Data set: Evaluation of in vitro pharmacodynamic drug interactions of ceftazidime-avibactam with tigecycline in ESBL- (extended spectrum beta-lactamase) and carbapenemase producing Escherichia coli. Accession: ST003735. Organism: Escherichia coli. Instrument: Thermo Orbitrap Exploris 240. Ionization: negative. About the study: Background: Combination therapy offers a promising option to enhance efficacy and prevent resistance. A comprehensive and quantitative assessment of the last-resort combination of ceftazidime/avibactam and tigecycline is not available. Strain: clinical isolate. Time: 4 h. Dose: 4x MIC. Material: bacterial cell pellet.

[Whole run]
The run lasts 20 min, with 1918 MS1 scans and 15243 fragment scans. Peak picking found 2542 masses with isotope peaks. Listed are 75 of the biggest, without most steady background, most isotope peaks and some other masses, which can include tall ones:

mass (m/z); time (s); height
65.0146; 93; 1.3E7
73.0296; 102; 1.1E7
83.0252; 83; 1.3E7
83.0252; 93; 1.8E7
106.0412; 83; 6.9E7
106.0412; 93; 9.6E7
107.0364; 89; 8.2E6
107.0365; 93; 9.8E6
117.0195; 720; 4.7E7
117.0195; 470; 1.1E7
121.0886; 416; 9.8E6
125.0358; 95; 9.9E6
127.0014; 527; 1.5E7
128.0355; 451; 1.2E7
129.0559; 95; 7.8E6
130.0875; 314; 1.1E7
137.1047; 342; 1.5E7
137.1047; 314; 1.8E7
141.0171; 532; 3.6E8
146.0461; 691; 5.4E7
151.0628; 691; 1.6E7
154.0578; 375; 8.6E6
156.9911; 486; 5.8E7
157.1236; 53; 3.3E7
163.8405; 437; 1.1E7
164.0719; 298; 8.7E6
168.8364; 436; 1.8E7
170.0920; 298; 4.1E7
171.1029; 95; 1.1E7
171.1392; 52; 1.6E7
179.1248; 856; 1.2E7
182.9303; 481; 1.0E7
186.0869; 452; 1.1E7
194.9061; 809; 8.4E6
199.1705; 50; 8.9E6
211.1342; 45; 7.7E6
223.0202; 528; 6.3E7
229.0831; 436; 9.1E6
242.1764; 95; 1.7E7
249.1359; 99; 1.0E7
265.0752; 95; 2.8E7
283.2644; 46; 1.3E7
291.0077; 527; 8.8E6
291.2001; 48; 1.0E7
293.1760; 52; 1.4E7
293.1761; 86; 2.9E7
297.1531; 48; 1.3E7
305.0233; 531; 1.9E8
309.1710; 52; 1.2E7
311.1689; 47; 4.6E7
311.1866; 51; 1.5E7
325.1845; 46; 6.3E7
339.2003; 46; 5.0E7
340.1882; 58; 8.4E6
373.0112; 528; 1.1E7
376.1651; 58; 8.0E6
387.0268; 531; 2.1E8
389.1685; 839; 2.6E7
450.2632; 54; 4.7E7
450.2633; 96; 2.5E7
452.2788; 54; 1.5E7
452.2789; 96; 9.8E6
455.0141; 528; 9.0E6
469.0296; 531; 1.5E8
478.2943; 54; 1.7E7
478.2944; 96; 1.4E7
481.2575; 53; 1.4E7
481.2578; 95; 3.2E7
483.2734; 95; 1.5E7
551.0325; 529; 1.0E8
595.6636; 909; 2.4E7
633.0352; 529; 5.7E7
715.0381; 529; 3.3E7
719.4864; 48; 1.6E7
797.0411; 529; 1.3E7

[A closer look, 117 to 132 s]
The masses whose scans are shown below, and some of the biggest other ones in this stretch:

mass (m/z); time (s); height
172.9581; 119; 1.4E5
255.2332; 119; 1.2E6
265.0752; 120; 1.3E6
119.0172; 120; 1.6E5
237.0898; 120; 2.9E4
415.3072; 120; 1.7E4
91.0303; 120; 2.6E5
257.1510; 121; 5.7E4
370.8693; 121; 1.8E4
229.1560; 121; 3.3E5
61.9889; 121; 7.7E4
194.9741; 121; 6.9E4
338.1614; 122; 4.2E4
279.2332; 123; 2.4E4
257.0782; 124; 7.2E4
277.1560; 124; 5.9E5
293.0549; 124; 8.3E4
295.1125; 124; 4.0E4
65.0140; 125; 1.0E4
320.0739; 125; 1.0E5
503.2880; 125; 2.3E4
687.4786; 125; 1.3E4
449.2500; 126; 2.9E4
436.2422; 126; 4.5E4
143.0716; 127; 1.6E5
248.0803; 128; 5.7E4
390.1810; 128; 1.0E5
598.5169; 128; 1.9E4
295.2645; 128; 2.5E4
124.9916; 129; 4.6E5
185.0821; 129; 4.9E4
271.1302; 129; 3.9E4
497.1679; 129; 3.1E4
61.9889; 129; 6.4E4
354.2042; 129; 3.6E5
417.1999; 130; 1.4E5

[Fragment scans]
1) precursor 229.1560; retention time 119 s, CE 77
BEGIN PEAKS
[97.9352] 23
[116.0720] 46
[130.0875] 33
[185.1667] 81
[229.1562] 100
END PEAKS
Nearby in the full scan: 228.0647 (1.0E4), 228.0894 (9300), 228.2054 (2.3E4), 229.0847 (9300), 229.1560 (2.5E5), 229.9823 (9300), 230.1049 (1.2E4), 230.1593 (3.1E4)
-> C11H21N2O3-; most likely C11H22N2O3 as [M-H]-. No structure assigned. Confidence 0.99. Likely class: Carboxylic acids and derivatives.
Annotated peaks: 116.0720: C5H10NO2- | 130.0875: C6H12NO2- | 185.1667: C10H21N2O- | 229.1562: precursor
Chance of each structure for C11H22N2O3 [M-H]-: Valylleucine, CC(C)CC(NC(=O)C(N)C(C)C)C(=O)O, p=24% | ValylIsoleucine, CCC(C)C(NC(=O)C(N)C(C)C)C(=O)O, p=15% | Leucylvaline, CC(C)CC(N)C(=O)NC(C(=O)O)C(C)C, p=3% | not listed, p=58%

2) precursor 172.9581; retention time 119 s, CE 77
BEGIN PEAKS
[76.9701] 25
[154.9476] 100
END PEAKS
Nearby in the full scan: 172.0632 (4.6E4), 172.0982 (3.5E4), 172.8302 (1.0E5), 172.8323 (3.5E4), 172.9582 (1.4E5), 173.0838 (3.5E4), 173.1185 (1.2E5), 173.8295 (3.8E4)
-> Ion formula probably C2H5O5S2-. A better scan would help confirm this. Confidence 0.83. The spectrum may be mixed.
Annotated peaks: 76.9701: CHO2S- | 154.9476: C2H3O4S2-

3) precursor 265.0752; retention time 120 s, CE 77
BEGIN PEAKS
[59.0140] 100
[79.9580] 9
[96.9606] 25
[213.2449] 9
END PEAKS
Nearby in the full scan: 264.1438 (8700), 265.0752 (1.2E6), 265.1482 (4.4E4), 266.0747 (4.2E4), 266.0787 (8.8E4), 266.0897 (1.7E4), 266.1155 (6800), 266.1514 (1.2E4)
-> C10H17O6S-; most likely C10H18O6S as [M-H]-. No structure assigned. A better scan would help confirm this. Confidence 0.74.
Annotated peaks: 59.0140: C2H3O2- | 96.9606: HO4S-

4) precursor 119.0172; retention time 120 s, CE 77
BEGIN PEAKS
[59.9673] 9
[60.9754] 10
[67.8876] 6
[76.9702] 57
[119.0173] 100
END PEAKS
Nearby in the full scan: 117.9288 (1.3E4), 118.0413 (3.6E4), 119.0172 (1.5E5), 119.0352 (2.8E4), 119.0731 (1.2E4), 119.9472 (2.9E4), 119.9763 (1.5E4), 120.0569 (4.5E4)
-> Ion formula probably C4H7O2S-. Confidence 0.51. Likely class: Sulfonyls.
Annotated peaks: 60.9754: CHOS- | 76.9702: CHO2S- | 119.0173: precursor

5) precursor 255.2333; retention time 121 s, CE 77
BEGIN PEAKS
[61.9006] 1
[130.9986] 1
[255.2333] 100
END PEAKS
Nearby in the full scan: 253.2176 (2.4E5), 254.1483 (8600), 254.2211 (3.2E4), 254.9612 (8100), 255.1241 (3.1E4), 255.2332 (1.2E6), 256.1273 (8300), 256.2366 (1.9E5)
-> Ion formula C16H31O2-; adduct and structure open. A better scan would help confirm this.

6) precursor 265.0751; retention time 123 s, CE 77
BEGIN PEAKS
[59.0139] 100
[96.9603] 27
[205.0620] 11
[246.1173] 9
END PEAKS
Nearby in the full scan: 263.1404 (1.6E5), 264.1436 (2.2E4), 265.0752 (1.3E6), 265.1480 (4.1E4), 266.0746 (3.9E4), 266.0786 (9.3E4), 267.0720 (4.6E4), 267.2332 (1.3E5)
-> Ion formula probably C10H17O6S-. Confidence 0.71.
Annotated peaks: 59.0139: C2H3O2- | 96.9603: HO4S-

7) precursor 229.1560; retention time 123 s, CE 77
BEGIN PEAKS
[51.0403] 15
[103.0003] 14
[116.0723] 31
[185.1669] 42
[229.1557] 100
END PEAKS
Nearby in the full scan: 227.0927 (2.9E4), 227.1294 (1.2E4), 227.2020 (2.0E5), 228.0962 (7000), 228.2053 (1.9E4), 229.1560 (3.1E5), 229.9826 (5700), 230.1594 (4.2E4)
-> C11H21N2O3-; most likely C11H22N2O3 as [M-H]-. No structure assigned. Confidence 0.89. Likely class: Carboxylic acids and derivatives.
Annotated peaks: 116.0723: C5H10NO2- | 185.1669: C10H21N2O- | 229.1557: precursor

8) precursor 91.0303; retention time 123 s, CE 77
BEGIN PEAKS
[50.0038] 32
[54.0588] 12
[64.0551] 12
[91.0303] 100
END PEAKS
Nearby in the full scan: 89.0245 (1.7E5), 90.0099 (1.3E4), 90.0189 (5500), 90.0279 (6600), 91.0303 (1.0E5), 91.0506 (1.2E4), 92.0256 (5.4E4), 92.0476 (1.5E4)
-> C5H3N2-; most likely C5H4N2 as [M-H]-. No structure assigned. Confidence 0.88.
Annotated peaks: 50.0038: C3N- | 91.0303: precursor
Chance of each structure for C5H4N2 [M-H]-: Pyrrole-2-carbonitrile, N#Cc1ccc[nH]1, p=37% | 1H-pyrrole-3-carbonitrile, N#Cc1cc[nH]c1, p=5% | not listed, p=58%

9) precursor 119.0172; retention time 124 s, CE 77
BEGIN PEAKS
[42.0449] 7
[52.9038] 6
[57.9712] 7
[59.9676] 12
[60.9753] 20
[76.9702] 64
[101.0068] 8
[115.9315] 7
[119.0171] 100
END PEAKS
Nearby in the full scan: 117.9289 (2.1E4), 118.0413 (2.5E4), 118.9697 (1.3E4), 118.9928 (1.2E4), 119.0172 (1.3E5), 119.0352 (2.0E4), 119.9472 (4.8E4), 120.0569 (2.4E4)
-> Ion formula probably C4H7O2S-. Confidence 0.51. Likely class: Sulfonyls.
Annotated peaks: 60.9753: CHOS- | 76.9702: CHO2S- | 101.0068: C4H5OS- | 119.0171: precursor

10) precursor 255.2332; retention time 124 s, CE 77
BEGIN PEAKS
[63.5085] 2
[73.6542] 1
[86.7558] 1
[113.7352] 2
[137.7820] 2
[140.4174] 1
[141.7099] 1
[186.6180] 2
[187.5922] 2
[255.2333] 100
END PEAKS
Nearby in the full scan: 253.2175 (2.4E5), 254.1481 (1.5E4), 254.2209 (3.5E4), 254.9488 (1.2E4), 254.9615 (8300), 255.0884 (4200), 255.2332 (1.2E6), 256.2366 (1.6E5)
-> Ion formula C16H31O2-; adduct and structure open. A better scan would help confirm this.

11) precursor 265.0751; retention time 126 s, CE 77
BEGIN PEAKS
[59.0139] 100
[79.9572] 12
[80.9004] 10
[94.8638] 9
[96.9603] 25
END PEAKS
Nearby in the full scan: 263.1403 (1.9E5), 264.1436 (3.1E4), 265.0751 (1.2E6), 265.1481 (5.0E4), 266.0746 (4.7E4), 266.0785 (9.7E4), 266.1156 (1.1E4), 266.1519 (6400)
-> C10H17O6S-; most likely C10H18O6S as [M-H]-. No structure assigned. A better scan would help confirm this. Confidence 0.74.
Annotated peaks: 59.0139: C2H3O2- | 96.9603: HO4S-

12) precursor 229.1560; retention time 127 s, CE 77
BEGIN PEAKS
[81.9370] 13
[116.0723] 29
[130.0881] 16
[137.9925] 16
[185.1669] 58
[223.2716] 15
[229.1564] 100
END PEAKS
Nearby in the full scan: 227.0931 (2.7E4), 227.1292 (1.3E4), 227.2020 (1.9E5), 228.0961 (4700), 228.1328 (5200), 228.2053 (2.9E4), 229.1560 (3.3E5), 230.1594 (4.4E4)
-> C11H21N2O3-; most likely C11H22N2O3 as [M-H]-. No structure assigned. Confidence 0.96. Likely class: Carboxylic acids and derivatives.
Annotated peaks: 116.0723: C5H10NO2- | 130.0881: C6H12NO2- | 185.1669: C10H21N2O- | 229.1564: precursor
Chance of each structure for C11H22N2O3 [M-H]-: Valylleucine, CC(C)CC(NC(=O)C(N)C(C)C)C(=O)O, p=24% | ValylIsoleucine, CCC(C)C(NC(=O)C(N)C(C)C)C(=O)O, p=15% | Leucylvaline, CC(C)CC(N)C(=O)NC(C(=O)O)C(C)C, p=3% | not listed, p=58%

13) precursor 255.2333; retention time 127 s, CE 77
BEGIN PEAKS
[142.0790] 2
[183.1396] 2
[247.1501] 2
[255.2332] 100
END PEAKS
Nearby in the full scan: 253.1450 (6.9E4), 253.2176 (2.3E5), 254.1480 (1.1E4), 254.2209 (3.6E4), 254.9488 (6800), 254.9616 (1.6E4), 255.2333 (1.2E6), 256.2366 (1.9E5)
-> Ion formula C16H31O2-; adduct and structure open.

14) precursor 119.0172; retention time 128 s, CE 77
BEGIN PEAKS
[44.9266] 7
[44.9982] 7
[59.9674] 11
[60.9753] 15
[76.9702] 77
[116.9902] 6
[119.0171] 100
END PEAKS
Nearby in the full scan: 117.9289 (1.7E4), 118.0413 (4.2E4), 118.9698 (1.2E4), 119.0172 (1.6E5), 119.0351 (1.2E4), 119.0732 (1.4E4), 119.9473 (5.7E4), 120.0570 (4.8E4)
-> Ion formula probably C4H7O2S-. Confidence 0.51.
Annotated peaks: 44.9982: CHO2- | 60.9753: CHOS- | 76.9702: CHO2S- | 119.0171: precursor

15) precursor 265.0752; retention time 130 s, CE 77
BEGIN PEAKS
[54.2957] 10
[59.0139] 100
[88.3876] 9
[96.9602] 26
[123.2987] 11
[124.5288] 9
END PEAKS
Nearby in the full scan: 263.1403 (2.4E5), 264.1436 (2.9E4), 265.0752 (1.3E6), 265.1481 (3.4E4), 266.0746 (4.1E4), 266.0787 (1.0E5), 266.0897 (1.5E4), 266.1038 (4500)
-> C10H17O6S-; most likely C10H18O6S as [M-H]-. No structure assigned. A better scan would help confirm this. Confidence 0.74.
Annotated peaks: 59.0139: C2H3O2- | 96.9602: HO4S-

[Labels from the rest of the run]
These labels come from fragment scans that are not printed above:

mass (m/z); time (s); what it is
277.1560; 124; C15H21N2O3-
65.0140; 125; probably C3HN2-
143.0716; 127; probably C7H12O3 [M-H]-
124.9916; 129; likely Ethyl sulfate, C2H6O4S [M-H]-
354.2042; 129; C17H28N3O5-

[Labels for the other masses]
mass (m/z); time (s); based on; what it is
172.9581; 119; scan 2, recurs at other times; tentatively C2H5O5S2- (the spectrum may be mixed) (perhaps background, or a peak's tail)
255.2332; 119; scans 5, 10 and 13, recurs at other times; probably C16H31O2- (perhaps background, or a peak's tail)
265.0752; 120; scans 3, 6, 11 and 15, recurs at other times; probably C10H18O6S [M-H]- (perhaps background, or a peak's tail)
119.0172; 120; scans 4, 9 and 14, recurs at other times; tentatively C4H7O2S- (perhaps background, or a peak's tail)
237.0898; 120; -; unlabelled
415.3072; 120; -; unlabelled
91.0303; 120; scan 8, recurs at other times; probably C5H4N2 [M-H]- (perhaps background, or a peak's tail)
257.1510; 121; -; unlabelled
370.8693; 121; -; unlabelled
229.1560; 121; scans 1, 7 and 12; probably C11H22N2O3 [M-H]-
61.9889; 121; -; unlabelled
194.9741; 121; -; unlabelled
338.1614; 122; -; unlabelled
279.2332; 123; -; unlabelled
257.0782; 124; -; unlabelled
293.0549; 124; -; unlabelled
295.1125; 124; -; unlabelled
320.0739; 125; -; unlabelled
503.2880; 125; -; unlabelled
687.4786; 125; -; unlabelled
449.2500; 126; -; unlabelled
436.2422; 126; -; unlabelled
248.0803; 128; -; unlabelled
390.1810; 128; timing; probably [M+Cl]- of the molecule that gives 354.2042 (C17H29N3O5)
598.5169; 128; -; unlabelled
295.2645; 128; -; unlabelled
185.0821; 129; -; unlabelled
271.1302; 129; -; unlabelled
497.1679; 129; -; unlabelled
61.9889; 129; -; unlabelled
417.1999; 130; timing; probably [M+NO3]- of the molecule that gives 354.2042 (C17H29N3O5)

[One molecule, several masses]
- At 129 s, 3 masses probably come from one molecule, C17H29N3O5: 354.2042 [M-H]-, 390.1810 [M+Cl]- and 417.1999 [M+NO3]-.